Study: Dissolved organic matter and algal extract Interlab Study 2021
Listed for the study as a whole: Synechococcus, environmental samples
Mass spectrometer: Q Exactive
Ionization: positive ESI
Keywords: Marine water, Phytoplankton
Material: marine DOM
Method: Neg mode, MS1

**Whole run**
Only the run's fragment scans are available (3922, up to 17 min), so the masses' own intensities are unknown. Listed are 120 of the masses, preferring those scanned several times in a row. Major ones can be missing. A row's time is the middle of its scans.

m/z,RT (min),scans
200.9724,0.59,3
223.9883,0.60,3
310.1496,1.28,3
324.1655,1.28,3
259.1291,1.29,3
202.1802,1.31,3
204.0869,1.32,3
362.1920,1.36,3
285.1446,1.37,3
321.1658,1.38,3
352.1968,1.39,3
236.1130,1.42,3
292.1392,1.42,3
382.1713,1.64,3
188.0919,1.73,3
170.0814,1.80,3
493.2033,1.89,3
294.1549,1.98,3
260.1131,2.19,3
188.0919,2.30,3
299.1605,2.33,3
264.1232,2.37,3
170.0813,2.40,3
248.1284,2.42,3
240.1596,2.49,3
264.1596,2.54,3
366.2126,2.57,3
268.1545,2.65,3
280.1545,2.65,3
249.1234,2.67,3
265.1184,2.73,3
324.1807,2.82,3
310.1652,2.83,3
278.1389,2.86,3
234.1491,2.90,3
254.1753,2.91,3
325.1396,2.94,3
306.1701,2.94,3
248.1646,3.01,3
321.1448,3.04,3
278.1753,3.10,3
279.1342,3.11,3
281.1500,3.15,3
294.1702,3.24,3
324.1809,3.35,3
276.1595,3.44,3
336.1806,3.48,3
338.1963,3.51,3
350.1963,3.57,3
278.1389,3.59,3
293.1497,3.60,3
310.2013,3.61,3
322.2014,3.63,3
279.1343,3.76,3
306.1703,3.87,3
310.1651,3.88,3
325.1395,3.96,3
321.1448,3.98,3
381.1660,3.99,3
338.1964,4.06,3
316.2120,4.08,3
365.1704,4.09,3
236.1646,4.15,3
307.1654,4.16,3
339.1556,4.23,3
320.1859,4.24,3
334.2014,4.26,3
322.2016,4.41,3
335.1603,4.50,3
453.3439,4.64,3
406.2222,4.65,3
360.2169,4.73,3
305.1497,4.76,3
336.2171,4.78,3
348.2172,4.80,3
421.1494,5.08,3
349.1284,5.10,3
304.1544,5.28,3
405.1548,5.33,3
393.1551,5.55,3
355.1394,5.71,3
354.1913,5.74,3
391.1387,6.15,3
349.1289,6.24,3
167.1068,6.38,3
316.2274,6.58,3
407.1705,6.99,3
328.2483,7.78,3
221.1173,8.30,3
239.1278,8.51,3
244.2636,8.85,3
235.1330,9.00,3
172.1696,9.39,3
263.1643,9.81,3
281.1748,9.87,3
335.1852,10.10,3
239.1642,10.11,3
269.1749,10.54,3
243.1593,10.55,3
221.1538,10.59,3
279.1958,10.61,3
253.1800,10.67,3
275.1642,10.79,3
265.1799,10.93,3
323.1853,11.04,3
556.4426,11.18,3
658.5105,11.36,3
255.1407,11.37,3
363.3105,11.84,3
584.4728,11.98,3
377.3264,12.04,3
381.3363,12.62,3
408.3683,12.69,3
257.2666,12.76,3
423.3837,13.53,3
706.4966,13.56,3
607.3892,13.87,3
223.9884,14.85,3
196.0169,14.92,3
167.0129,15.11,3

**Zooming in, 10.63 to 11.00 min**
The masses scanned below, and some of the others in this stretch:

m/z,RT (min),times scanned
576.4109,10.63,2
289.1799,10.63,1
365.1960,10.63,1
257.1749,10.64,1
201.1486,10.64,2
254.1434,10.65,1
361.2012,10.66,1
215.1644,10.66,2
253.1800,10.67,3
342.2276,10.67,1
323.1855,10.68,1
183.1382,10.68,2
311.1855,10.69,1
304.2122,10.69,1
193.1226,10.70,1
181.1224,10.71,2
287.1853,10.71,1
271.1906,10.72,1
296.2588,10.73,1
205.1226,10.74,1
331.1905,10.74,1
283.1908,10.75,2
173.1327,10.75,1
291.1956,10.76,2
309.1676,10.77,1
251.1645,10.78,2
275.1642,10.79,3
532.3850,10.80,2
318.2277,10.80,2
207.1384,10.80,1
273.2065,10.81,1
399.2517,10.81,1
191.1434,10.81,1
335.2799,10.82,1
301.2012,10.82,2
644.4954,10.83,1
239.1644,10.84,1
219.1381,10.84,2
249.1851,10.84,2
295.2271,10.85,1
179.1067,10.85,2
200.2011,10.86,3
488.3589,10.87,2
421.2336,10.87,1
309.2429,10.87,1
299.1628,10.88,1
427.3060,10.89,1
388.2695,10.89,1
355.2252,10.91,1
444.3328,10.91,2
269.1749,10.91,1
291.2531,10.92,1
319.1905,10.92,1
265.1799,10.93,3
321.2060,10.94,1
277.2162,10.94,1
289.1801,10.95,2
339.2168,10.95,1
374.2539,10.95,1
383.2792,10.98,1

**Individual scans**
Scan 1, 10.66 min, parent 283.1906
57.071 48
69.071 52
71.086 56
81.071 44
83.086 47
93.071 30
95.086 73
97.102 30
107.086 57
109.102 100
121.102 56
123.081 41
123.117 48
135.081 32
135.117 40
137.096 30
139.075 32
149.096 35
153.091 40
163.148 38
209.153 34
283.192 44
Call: Composition C16H27O4+; not identified further.
Peak assignments: 57.071 C4H9+; 69.071 C5H9+; 71.086 C5H11+; 81.071 C6H9+; 83.086 C6H11+; 93.071 C7H9+; 95.086 C7H11+; 97.102 C7H13+; 107.086 C8H11+; 109.102 C8H13+; 123.117 C9H15+; 135.081 C9H11O+; 135.117 C10H15+; 137.096 C9H13O+; 139.075 C8H11O2+; 149.096 C10H13O+; 153.091 C9H13O2+; 163.148 C12H19+; 283.192 C16H27O4+ precursor

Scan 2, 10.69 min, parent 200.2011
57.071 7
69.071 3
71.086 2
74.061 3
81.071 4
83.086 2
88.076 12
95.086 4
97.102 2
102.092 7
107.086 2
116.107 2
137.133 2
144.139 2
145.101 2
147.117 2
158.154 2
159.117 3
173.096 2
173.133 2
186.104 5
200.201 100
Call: C12H26NO+; most likely C12H25NO as [M+H]+. No structure assigned.
Peak assignments: 57.071 C4H9+; 69.071 C5H9+; 71.086 C5H11+; 74.061 C3H8NO+; 81.071 C6H9+; 83.086 C6H11+; 88.076 C4H10NO+; 95.086 C7H11+; 97.102 C7H13+; 102.092 C5H12NO+ loss of C7H14; 107.086 C8H11+; 116.107 C6H14NO+ loss of C6H12; 137.133 C10H17+; 144.139 C8H18NO+ loss of C4H8; 158.154 C9H20NO+ loss of C3H6; 200.201 C12H26NO+ precursor

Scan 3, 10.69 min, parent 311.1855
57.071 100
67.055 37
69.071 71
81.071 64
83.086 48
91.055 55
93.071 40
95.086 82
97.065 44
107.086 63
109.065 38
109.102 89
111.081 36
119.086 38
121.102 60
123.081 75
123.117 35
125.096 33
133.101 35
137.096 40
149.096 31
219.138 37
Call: Composition C17H27O5+; not identified further.
Peak assignments: 57.071 C4H9+; 67.055 C5H7+; 69.071 C5H9+; 81.071 C6H9+; 83.086 C6H11+; 91.055 C7H7+; 93.071 C7H9+; 95.086 C7H11+; 97.065 C6H9O+; 107.086 C8H11+; 109.065 C7H9O+; 109.102 C8H13+; 111.081 C7H11O+; 119.086 C9H11+; 123.117 C9H15+; 125.096 C8H13O+; 137.096 C9H13O+; 149.096 C10H13O+; 219.138 C14H19O2+ loss of C3H8O3

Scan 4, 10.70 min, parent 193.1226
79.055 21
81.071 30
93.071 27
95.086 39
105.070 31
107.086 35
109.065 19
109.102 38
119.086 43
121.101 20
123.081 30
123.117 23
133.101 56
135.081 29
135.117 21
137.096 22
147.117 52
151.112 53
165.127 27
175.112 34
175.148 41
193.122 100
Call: Composition C12H17O2+; not identified further. May be an in-source fragment.
Peak assignments: 79.055 C6H7+; 81.071 C6H9+; 93.071 C7H9+; 95.086 C7H11+ loss of C5H6O2; 105.070 C8H9+ loss of C4H8O2; 107.086 C8H11+ loss of C4H6O2; 109.065 C7H9O+ loss of C5H8O; 109.102 C8H13+ loss of C4H4O2; 119.086 C9H11+ loss of C3H6O2; 123.117 C9H15+ loss of C3H2O2; 135.081 C9H11O+ loss of C3H6O; 135.117 C10H15+ loss of C2H2O2; 137.096 C9H13O+ loss of C3H4O; 147.117 C11H15+ loss of CH2O2; 151.112 C10H15O+ loss of C2H2O; 165.127 C11H17O+ loss of CO; 175.112 C12H15O+ loss of H2O; 193.122 C12H17O2+ precursor

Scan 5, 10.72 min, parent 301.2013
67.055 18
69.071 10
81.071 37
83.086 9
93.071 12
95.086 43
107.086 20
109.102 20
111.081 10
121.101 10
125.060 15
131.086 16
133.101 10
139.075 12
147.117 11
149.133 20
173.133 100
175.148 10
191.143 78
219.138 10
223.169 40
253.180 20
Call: C16H29O5+; most likely C16H28O5 as [M+H]+. No structure assigned.
Peak assignments: 67.055 C5H7+; 69.071 C5H9+; 81.071 C6H9+; 83.086 C6H11+; 93.071 C7H9+; 95.086 C7H11+; 107.086 C8H11+; 109.102 C8H13+; 111.081 C7H11O+; 125.060 C7H9O2+; 131.086 C10H11+; 139.075 C8H11O2+; 147.117 C11H15+; 149.133 C11H17+; 173.133 C13H17+; 175.148 C13H19+; 191.143 C13H19O+; 219.138 C14H19O2+; 223.169 C14H23O2+ loss of C2H6O3; 253.180 C15H25O3+ loss of CH4O2

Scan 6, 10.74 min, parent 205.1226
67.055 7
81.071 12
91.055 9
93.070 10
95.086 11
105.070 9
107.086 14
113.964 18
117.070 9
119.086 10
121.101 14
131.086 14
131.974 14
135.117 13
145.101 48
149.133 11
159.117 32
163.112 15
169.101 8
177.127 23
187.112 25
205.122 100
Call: Composition C13H17O2+; not identified further.
Peak assignments: 67.055 C5H7+; 81.071 C6H9+; 91.055 C7H7+; 93.070 C7H9+; 95.086 C7H11+; 105.070 C8H9+; 107.086 C8H11+ loss of C5H6O2; 117.070 C9H9+ loss of C4H8O2; 119.086 C9H11+ loss of C4H6O2; 131.086 C10H11+ loss of C3H6O2; 135.117 C10H15+ loss of C3H2O2; 145.101 C11H13+ loss of C2H4O2; 149.133 C11H17+ loss of C2O2; 159.117 C12H15+ loss of CH2O2; 163.112 C11H15O+ loss of C2H2O; 169.101 C13H13+ loss of 2 H2O; 177.127 C12H17O+ loss of CO; 187.112 C13H15O+ loss of H2O; 205.122 C13H17O2+ precursor

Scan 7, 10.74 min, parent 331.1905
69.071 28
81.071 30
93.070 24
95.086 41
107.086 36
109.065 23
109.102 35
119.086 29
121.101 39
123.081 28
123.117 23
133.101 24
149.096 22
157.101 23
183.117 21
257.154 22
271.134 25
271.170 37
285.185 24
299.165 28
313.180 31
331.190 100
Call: Composition C20H27O4+; not identified further.
Peak assignments: 69.071 C5H9+; 81.071 C6H9+; 93.070 C7H9+; 95.086 C7H11+; 107.086 C8H11+; 109.065 C7H9O+; 109.102 C8H13+; 119.086 C9H11+; 123.117 C9H15+; 149.096 C10H13O+; 157.101 C12H13+; 183.117 C14H15+; 257.154 C17H21O2+ loss of C3H6O2; 271.134 C17H19O3+ loss of C3H8O; 271.170 C18H23O2+ loss of C2H4O2; 285.185 C19H25O2+ loss of CH2O2; 299.165 C19H23O3+ loss of CH4O; 313.180 C20H25O3+ loss of H2O; 331.190 C20H27O4+ precursor

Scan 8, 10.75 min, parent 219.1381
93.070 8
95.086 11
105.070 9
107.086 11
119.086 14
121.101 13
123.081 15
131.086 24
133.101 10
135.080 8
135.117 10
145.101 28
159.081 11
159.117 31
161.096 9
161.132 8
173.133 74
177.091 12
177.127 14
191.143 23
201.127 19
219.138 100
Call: Composition C14H19O2+; not identified further.
Peak assignments: 93.070 C7H9+; 95.086 C7H11+; 105.070 C8H9+; 107.086 C8H11+; 119.086 C9H11+; 131.086 C10H11+ loss of C4H8O2; 135.080 C9H11O+ loss of C5H8O; 135.117 C10H15+ loss of C4H4O2; 145.101 C11H13+ loss of C3H6O2; 159.081 C11H11O+ loss of C3H8O; 159.117 C12H15+ loss of C2H4O2; 161.096 C11H13O+ loss of C3H6O; 161.132 C12H17+ loss of C2H2O2; 173.133 C13H17+ loss of CH2O2; 177.091 C11H13O2+ loss of C3H6; 177.127 C12H17O+ loss of C2H2O; 191.143 C13H19O+ loss of CO; 201.127 C14H17O+ loss of H2O; 219.138 C14H19O2+ precursor

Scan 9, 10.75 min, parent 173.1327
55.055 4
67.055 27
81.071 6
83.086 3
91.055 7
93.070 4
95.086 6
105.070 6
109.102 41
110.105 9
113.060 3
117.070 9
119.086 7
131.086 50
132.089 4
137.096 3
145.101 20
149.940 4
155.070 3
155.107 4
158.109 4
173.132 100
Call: Composition C13H17+; not identified further.
Peak assignments: 55.055 C4H7+; 67.055 C5H7+; 81.071 C6H9+ loss of C7H8; 83.086 C6H11+ loss of C7H6; 91.055 C7H7+ loss of C6H10; 93.070 C7H9+ loss of C6H8; 95.086 C7H11+ loss of C6H6; 105.070 C8H9+ loss of C5H8; 109.102 C8H13+ loss of C5H4; 117.070 C9H9+ loss of C4H8; 119.086 C9H11+ loss of C4H6; 131.086 C10H11+ loss of C3H6; 145.101 C11H13+ loss of C2H4; 173.132 C13H17+ precursor

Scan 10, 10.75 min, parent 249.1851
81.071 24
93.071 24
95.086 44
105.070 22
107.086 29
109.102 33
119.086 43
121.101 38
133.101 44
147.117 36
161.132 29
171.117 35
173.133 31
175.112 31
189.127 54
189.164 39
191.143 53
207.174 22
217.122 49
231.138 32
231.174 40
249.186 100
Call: Composition C16H25O2+; not identified further.
Peak assignments: 81.071 C6H9+; 93.071 C7H9+; 95.086 C7H11+; 105.070 C8H9+; 107.086 C8H11+; 109.102 C8H13+; 119.086 C9H11+; 147.117 C11H15+; 161.132 C12H17+ loss of C4H8O2; 171.117 C13H15+; 173.133 C13H17+ loss of C3H8O2; 175.112 C12H15O+ loss of C4H10O; 189.127 C13H17O+ loss of C3H8O; 189.164 C14H21+ loss of C2H4O2; 191.143 C13H19O+ loss of C3H6O; 207.174 C14H23O+ loss of C2H2O; 231.174 C16H23O+ loss of H2O; 249.186 C16H25O2+ precursor

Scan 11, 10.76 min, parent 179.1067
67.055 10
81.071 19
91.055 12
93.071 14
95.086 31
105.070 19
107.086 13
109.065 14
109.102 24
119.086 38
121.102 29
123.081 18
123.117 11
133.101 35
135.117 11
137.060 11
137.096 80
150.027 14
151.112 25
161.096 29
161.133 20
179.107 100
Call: Composition C11H15O2+; not identified further. Likely class: Organooxygen compounds. May be an in-source fragment.
Peak assignments: 67.055 C5H7+; 81.071 C6H9+ loss of C5H6O2; 91.055 C7H7+ loss of C4H8O2; 93.071 C7H9+ loss of C4H6O2; 95.086 C7H11+ loss of C4H4O2; 105.070 C8H9+ loss of C3H6O2; 107.086 C8H11+ loss of C3H4O2; 109.065 C7H9O+ loss of C4H6O; 109.102 C8H13+ loss of C3H2O2; 119.086 C9H11+ loss of C2H4O2; 123.117 C9H15+ loss of C2O2; 135.117 C10H15+ loss of CO2; 137.060 C8H9O2+ loss of C3H6; 137.096 C9H13O+ loss of C2H2O; 151.112 C10H15O+ loss of CO; 161.096 C11H13O+ loss of H2O; 179.107 C11H15O2+ precursor

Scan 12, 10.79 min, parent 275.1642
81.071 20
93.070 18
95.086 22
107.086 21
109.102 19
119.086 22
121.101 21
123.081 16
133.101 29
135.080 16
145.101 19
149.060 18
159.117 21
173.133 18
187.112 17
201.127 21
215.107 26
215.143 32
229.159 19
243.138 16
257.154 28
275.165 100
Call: Composition C17H23O3+; not identified further.
Peak assignments: 81.071 C6H9+; 93.070 C7H9+; 95.086 C7H11+; 107.086 C8H11+; 109.102 C8H13+; 119.086 C9H11+; 135.080 C9H11O+; 145.101 C11H13+; 149.060 C9H9O2+; 159.117 C12H15+; 173.133 C13H17+; 187.112 C13H15O+ loss of C4H8O2; 201.127 C14H17O+ loss of C3H6O2; 215.107 C14H15O2+ loss of C3H8O; 215.143 C15H19O+ loss of C2H4O2; 229.159 C16H21O+ loss of CH2O2; 257.154 C17H21O2+ loss of H2O; 275.165 C17H23O3+ precursor

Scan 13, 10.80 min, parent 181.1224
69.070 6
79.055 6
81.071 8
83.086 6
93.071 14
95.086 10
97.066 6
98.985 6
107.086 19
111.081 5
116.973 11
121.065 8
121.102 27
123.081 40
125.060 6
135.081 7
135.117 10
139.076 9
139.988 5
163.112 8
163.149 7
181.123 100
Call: Composition C11H17O2+; not identified further. May be an in-source fragment.
Peak assignments: 69.070 C5H9+; 79.055 C6H7+; 81.071 C6H9+; 83.086 C6H11+ loss of C5H6O2; 93.071 C7H9+ loss of C4H8O2; 95.086 C7H11+ loss of C4H6O2; 97.066 C6H9O+ loss of C5H8O; 107.086 C8H11+ loss of C3H6O2; 111.081 C7H11O+ loss of C4H6O; 121.065 C8H9O+ loss of C3H8O; 125.060 C7H9O2+ loss of C4H8; 135.081 C9H11O+ loss of C2H6O; 135.117 C10H15+ loss of CH2O2; 139.076 C8H11O2+ loss of C3H6; 163.112 C11H15O+ loss of H2O; 181.123 C11H17O2+ precursor

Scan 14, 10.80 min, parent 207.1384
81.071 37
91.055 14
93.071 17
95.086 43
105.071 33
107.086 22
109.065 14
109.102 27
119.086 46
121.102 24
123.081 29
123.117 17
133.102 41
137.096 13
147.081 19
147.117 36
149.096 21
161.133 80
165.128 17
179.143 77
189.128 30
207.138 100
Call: Composition C13H19O2+; not identified further.
Peak assignments: 81.071 C6H9+; 91.055 C7H7+; 93.071 C7H9+; 95.086 C7H11+; 105.071 C8H9+; 107.086 C8H11+; 109.065 C7H9O+ loss of C6H10O; 109.102 C8H13+ loss of C5H6O2; 119.086 C9H11+ loss of C4H8O2; 123.117 C9H15+ loss of C4H4O2; 137.096 C9H13O+ loss of C4H6O; 147.081 C10H11O+ loss of C3H8O; 147.117 C11H15+ loss of C2H4O2; 149.096 C10H13O+ loss of C3H6O; 161.133 C12H17+ loss of CH2O2; 165.128 C11H17O+ loss of C2H2O; 179.143 C12H19O+ loss of CO; 189.128 C13H17O+ loss of H2O; 207.138 C13H19O2+ precursor

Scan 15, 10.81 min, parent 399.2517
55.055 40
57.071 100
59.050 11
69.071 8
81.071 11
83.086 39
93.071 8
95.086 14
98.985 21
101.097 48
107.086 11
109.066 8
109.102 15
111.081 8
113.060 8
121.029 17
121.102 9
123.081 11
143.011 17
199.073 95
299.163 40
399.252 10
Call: Tentatively Tri(butoxyethyl)phosphate, CCCCOCCOP(=O)(OCCOCCCC)OCCOCCCC (C18H39O7P, [M+H]+).
Peak assignments: 55.055 C4H7+; 57.071 C4H9+; 59.050 C3H7O+; 69.071 C5H9+; 81.071 C6H9+; 83.086 C6H11+; 93.071 C7H9+; 95.086 C7H11+; 98.985 H4O4P+; 101.097 C6H13O+; 107.086 C8H11+; 109.066 C7H9O+; 109.102 C8H13+; 111.081 C7H11O+; 113.060 C6H9O2+; 121.029 C7H5O2+; 143.011 C2H8O5P+; 199.073 C6H16O5P+; 299.163 C12H28O6P+; 399.252 C18H40O7P+ precursor
Candidates for C18H39O7P [M+H]+, with the chance of each: Tri(butoxyethyl)phosphate, CCCCOCCOP(=O)(OCCOCCCC)OCCOCCCC (0.67); tris[2-(2-methylpropoxy)ethyl] phosphate, CC(C)COCCOP(=O)(OCCOCC(C)C)OCCOCC(C)C (0.03); tris(2-butan-2-yloxyethyl) phosphate, CCC(C)OCCOP(=O)(OCCOC(C)CC)OCCOC(C)CC (0.03); something else (0.27)

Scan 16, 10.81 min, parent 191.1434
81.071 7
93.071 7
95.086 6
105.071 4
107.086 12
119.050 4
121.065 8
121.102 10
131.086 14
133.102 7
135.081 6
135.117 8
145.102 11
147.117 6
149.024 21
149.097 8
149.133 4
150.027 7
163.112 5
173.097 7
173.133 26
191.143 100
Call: Composition C13H19O+; not identified further.
Peak assignments: 81.071 C6H9+; 93.071 C7H9+ loss of C6H10O; 95.086 C7H11+ loss of C6H8O; 105.071 C8H9+ loss of C5H10O; 107.086 C8H11+ loss of C5H8O; 119.050 C8H7O+ loss of C5H12; 121.065 C8H9O+ loss of C5H10; 131.086 C10H11+ loss of C3H8O; 135.081 C9H11O+ loss of C4H8; 135.117 C10H15+ loss of C3H4O; 145.102 C11H13+ loss of C2H6O; 147.117 C11H15+ loss of C2H4O; 149.097 C10H13O+ loss of C3H6; 149.133 C11H17+ loss of C2H2O; 163.112 C11H15O+ loss of C2H4; 173.133 C13H17+ loss of H2O; 191.143 C13H19O+ precursor

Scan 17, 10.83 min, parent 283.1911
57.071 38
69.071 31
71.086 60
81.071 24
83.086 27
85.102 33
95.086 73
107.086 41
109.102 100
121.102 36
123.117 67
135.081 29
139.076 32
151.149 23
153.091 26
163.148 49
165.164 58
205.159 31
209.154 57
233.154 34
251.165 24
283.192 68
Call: Composition C16H27O4+; not identified further.
Peak assignments: 57.071 C4H9+; 69.071 C5H9+; 71.086 C5H11+; 81.071 C6H9+; 83.086 C6H11+; 85.102 C6H13+; 95.086 C7H11+; 107.086 C8H11+; 109.102 C8H13+; 123.117 C9H15+; 135.081 C9H11O+; 139.076 C8H11O2+; 151.149 C11H19+; 153.091 C9H13O2+; 163.148 C12H19+; 165.164 C12H21+; 205.159 C14H21O+ loss of C2H6O3; 209.154 C13H21O2+ loss of C3H6O2; 233.154 C15H21O2+; 251.165 C15H23O3+ loss of CH4O; 283.192 C16H27O4+ precursor

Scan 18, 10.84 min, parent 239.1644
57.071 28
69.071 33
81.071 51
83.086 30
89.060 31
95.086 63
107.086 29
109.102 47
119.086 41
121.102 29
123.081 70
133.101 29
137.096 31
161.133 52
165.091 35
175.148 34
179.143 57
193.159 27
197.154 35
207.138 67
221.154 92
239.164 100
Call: Composition C14H23O3+; not identified further.
Peak assignments: 57.071 C4H9+; 69.071 C5H9+; 81.071 C6H9+; 83.086 C6H11+; 95.086 C7H11+; 107.086 C8H11+; 109.102 C8H13+; 119.086 C9H11+; 137.096 C9H13O+; 161.133 C12H17+ loss of C2H6O3; 165.091 C10H13O2+ loss of C4H10O; 175.148 C13H19+ loss of CH2O2 + H2O; 179.143 C12H19O+ loss of C2H4O2; 193.159 C13H21O+ loss of CH2O2; 197.154 C12H21O2+ loss of C2H2O; 207.138 C13H19O2+ loss of CH4O; 221.154 C14H21O2+ loss of H2O; 239.164 C14H23O3+ precursor

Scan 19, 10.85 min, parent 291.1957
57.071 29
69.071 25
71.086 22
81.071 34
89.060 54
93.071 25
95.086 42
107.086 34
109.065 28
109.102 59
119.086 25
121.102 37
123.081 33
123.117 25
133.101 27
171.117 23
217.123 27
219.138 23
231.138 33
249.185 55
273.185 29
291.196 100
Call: Composition C18H27O3+; not identified further.
Peak assignments: 57.071 C4H9+; 69.071 C5H9+; 71.086 C5H11+; 81.071 C6H9+; 93.071 C7H9+; 95.086 C7H11+; 107.086 C8H11+; 109.065 C7H9O+; 109.102 C8H13+; 119.086 C9H11+; 123.117 C9H15+; 171.117 C13H15+; 217.123 C14H17O2+ loss of C4H10O; 219.138 C14H19O2+ loss of C4H8O; 231.138 C15H19O2+ loss of C3H8O; 249.185 C16H25O2+ loss of C2H2O; 273.185 C18H25O2+ loss of H2O; 291.196 C18H27O3+ precursor

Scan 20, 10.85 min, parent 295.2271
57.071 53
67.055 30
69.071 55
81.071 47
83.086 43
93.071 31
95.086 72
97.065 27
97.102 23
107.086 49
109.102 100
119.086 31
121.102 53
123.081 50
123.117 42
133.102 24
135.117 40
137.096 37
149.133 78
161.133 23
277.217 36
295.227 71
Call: Composition C18H31O3+; not identified further.
Peak assignments: 57.071 C4H9+; 67.055 C5H7+; 69.071 C5H9+; 81.071 C6H9+; 83.086 C6H11+; 93.071 C7H9+; 95.086 C7H11+; 97.065 C6H9O+; 97.102 C7H13+; 107.086 C8H11+; 109.102 C8H13+; 119.086 C9H11+; 123.117 C9H15+; 135.117 C10H15+; 137.096 C9H13O+; 149.133 C11H17+; 161.133 C12H17+; 277.217 C18H29O2+ loss of H2O; 295.227 C18H31O3+ precursor

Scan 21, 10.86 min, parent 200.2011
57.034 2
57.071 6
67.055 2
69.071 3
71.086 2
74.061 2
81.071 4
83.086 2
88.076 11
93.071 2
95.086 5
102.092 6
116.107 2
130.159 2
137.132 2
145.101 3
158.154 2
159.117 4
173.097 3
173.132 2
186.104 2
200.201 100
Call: C12H26NO+; most likely C12H25NO as [M+H]+. No structure assigned.
Peak assignments: 57.034 C3H5O+; 57.071 C4H9+; 67.055 C5H7+; 69.071 C5H9+; 71.086 C5H11+; 74.061 C3H8NO+; 81.071 C6H9+; 83.086 C6H11+; 88.076 C4H10NO+; 93.071 C7H9+; 95.086 C7H11+; 102.092 C5H12NO+ loss of C7H14; 116.107 C6H14NO+ loss of C6H12; 130.159 C8H20N+ loss of C4H6O; 137.132 C10H17+; 158.154 C9H20NO+ loss of C3H6; 200.201 C12H26NO+ precursor
Candidates for C12H25NO [M+H]+, with the chance of each: Dodecanamide, CCCCCCCCCCCC(N)=O (0.28); N,N-Dimethyldecanamide, CCCCCCCCCC(=O)N(C)C (0.08); something else (0.64)

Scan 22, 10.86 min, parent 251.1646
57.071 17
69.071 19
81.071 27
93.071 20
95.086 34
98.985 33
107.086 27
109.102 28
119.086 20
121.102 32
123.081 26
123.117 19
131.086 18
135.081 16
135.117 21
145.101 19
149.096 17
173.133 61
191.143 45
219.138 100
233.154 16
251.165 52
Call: Composition C15H23O3+; not identified further.
Peak assignments: 57.071 C4H9+; 69.071 C5H9+; 81.071 C6H9+; 93.071 C7H9+; 95.086 C7H11+; 107.086 C8H11+; 109.102 C8H13+; 119.086 C9H11+; 123.117 C9H15+; 131.086 C10H11+; 135.081 C9H11O+; 135.117 C10H15+; 145.101 C11H13+; 149.096 C10H13O+; 173.133 C13H17+ loss of C2H6O3; 191.143 C13H19O+ loss of C2H4O2; 219.138 C14H19O2+ loss of CH4O; 233.154 C15H21O2+ loss of H2O; 251.165 C15H23O3+ precursor

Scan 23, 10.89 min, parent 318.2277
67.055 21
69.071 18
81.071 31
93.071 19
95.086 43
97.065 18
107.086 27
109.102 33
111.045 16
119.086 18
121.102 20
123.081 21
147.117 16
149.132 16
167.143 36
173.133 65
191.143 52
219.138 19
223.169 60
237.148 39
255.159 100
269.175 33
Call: Appears at about the same time as scan 5, and together they fit one molecule, C16H28O5, as [M+H]+ there and [M+NH4]+ here. So this ion is probably C16H32NO5+.
Peak assignments: 67.055 C5H7+; 69.071 C5H9+; 81.071 C6H9+; 93.071 C7H9+; 95.086 C7H11+; 97.065 C6H9O+; 107.086 C8H11+; 109.102 C8H13+; 111.045 C6H7O2+; 119.086 C9H11+; 147.117 C11H15+; 149.132 C11H17+; 167.143 C11H19O+; 173.133 C13H17+; 191.143 C13H19O+; 219.138 C14H19O2+; 223.169 C14H23O2+; 237.148 C14H21O3+; 255.159 C14H23O4+; 269.175 C15H25O4+

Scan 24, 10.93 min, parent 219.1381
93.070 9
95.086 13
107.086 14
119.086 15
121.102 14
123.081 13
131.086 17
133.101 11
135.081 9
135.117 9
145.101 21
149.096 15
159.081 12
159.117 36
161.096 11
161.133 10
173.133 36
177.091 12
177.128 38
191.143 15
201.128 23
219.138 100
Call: Composition C14H19O2+; not identified further.
Peak assignments: 93.070 C7H9+; 95.086 C7H11+; 107.086 C8H11+; 119.086 C9H11+; 131.086 C10H11+ loss of C4H8O2; 135.081 C9H11O+ loss of C5H8O; 135.117 C10H15+ loss of C4H4O2; 145.101 C11H13+ loss of C3H6O2; 149.096 C10H13O+ loss of C4H6O; 159.081 C11H11O+ loss of C3H8O; 159.117 C12H15+ loss of C2H4O2; 161.096 C11H13O+ loss of C3H6O; 161.133 C12H17+ loss of C2H2O2; 173.133 C13H17+ loss of CH2O2; 177.091 C11H13O2+ loss of C3H6; 177.128 C12H17O+ loss of C2H2O; 191.143 C13H19O+ loss of CO; 201.128 C14H17O+ loss of H2O; 219.138 C14H19O2+ precursor

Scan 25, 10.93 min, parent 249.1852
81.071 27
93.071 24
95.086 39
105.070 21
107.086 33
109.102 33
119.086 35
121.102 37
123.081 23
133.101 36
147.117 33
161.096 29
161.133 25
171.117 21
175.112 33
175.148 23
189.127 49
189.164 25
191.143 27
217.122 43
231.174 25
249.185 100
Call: Composition C16H25O2+; not identified further.
Peak assignments: 81.071 C6H9+; 93.071 C7H9+; 95.086 C7H11+; 105.070 C8H9+; 107.086 C8H11+; 109.102 C8H13+; 119.086 C9H11+; 147.117 C11H15+; 161.096 C11H13O+ loss of C5H12O; 161.133 C12H17+ loss of C4H8O2; 171.117 C13H15+; 175.112 C12H15O+ loss of C4H10O; 175.148 C13H19+ loss of C3H6O2; 189.127 C13H17O+ loss of C3H8O; 189.164 C14H21+ loss of C2H4O2; 191.143 C13H19O+ loss of C3H6O; 231.174 C16H23O+ loss of H2O; 249.185 C16H25O2+ precursor

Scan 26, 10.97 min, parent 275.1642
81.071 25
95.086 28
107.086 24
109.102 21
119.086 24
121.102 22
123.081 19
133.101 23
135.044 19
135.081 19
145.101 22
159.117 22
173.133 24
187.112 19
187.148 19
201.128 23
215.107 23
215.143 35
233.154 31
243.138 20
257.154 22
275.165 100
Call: Composition C17H23O3+; not identified further.
Peak assignments: 81.071 C6H9+; 95.086 C7H11+; 107.086 C8H11+; 109.102 C8H13+; 119.086 C9H11+; 135.044 C8H7O2+; 135.081 C9H11O+; 145.101 C11H13+; 159.117 C12H15+; 173.133 C13H17+; 187.112 C13H15O+ loss of C4H8O2; 187.148 C14H19+ loss of C3H4O3; 201.128 C14H17O+ loss of C3H6O2; 215.107 C14H15O2+ loss of C3H8O; 215.143 C15H19O+ loss of C2H4O2; 233.154 C15H21O2+ loss of C2H2O; 243.138 C16H19O2+ loss of CH4O; 257.154 C17H21O2+ loss of H2O; 275.165 C17H23O3+ precursor

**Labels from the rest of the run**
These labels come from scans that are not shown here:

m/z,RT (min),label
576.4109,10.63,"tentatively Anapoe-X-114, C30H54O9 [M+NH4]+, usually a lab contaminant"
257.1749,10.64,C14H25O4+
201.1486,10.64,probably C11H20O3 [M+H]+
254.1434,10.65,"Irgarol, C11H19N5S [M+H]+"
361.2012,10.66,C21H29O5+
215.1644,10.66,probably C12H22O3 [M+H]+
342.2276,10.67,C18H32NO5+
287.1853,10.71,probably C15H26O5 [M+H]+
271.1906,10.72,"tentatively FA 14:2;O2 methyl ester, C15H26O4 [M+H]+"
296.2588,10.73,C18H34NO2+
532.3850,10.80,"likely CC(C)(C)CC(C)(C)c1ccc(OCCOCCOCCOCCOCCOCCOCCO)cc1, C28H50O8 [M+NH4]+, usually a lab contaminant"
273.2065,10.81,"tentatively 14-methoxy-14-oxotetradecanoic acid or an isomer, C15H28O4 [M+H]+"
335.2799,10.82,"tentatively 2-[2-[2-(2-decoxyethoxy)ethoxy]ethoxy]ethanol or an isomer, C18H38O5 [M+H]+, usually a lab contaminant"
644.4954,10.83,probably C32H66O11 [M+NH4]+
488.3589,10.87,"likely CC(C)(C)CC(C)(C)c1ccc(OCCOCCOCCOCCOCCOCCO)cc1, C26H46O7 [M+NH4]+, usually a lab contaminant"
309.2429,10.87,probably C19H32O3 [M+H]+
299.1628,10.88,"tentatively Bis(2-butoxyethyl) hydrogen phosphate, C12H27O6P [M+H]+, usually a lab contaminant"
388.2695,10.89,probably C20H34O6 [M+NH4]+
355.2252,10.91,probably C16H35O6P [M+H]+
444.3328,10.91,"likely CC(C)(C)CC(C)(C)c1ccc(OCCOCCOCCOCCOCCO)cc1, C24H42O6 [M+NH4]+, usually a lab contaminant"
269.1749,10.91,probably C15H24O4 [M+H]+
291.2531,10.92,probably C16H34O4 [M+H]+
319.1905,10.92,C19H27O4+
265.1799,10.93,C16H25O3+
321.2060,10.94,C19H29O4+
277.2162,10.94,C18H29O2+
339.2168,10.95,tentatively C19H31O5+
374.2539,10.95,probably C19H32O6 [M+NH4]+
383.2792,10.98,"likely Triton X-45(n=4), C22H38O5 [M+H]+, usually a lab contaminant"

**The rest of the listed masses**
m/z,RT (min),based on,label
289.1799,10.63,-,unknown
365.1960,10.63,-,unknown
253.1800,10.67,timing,probably [M+H-H2O]+ of the molecule that gives 271.1906 (tentatively FA 14:2;O2 methyl ester)
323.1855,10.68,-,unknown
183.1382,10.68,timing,probably [M+H-H2O]+ of the molecule that gives 201.1486 (C11H20O3)
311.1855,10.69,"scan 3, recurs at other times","C17H27O5+ (perhaps background, or a peak's tail)"
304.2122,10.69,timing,probably [M+NH4]+ of the molecule that gives 287.1853 (C15H26O5)
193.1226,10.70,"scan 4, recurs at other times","C12H17O2+ (perhaps background, or a peak's tail)"
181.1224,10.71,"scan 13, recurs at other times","C11H17O2+ (perhaps background, or a peak's tail)"
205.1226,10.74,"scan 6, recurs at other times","C13H17O2+ (perhaps background, or a peak's tail)"
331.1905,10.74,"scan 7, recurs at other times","C20H27O4+ (perhaps background, or a peak's tail)"
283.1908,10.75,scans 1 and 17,C16H27O4+
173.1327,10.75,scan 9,C13H17+
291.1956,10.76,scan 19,C18H27O3+
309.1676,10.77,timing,probably [M+Na]+ of the molecule that gives 287.1853 (C15H26O5)
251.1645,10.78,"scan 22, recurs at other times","C15H23O3+ (perhaps background, or a peak's tail)"
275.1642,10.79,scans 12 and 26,C17H23O3+
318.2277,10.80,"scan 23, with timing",probably [M+NH4]+ of the molecule that gives 301.2012 (C16H28O5)
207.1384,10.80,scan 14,C13H19O2+
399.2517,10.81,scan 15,"tentatively Tri(butoxyethyl)phosphate, C18H39O7P [M+H]+, usually a lab contaminant"
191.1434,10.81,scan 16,C13H19O+
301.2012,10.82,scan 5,probably C16H28O5 [M+H]+
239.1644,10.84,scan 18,C14H23O3+
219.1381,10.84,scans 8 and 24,C14H19O2+
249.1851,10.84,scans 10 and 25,C16H25O2+
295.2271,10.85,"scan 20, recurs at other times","C18H31O3+ (perhaps background, or a peak's tail)"
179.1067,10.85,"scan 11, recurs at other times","C11H15O2+ (perhaps background, or a peak's tail)"
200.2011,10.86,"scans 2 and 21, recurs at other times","probably C12H25NO [M+H]+ (perhaps background, or a peak's tail)"
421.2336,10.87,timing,"probably [M+Na]+ of the molecule that gives 399.2517 (tentatively Tri(butoxyethyl)phosphate), usually a lab contaminant"
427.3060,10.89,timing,"probably [M+H]+ of the molecule that gives 444.3328 (likely CC(C)(C)CC(C)(C)c1ccc(OCCOCCOCCOCCOCCO)cc1), usually a lab contaminant"
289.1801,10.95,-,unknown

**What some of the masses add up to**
- At 10.64 min, 2 masses probably come from one molecule, C11H20O3: 201.1486 [M+H]+ and 183.1382 [M+H-H2O]+.
- At 10.71 min, 3 masses probably come from one molecule, C15H26O5: 287.1853 [M+H]+, 309.1676 [M+Na]+ and 304.2122 [M+NH4]+.
- At 10.72 min, 2 masses probably come from one molecule, tentatively FA 14:2;O2 methyl ester (C15H26O4): 271.1906 [M+H]+ and 253.1800 [M+H-H2O]+.
- At 10.81 min, 2 masses probably come from one molecule, tentatively Tri(butoxyethyl)phosphate (C18H39O7P), usually a lab contaminant: 399.2517 [M+H]+ and 421.2336 [M+Na]+.
- At 10.82 min, 2 masses probably come from one molecule, C16H28O5: 301.2012 [M+H]+ and 318.2277 [M+NH4]+.
- At 10.91 min, 2 masses probably come from one molecule, likely CC(C)(C)CC(C)(C)c1ccc(OCCOCCOCCOCCOCCO)cc1 (C24H42O6), usually a lab contaminant: 444.3328 [M+NH4]+ and 427.3060 [M+H]+.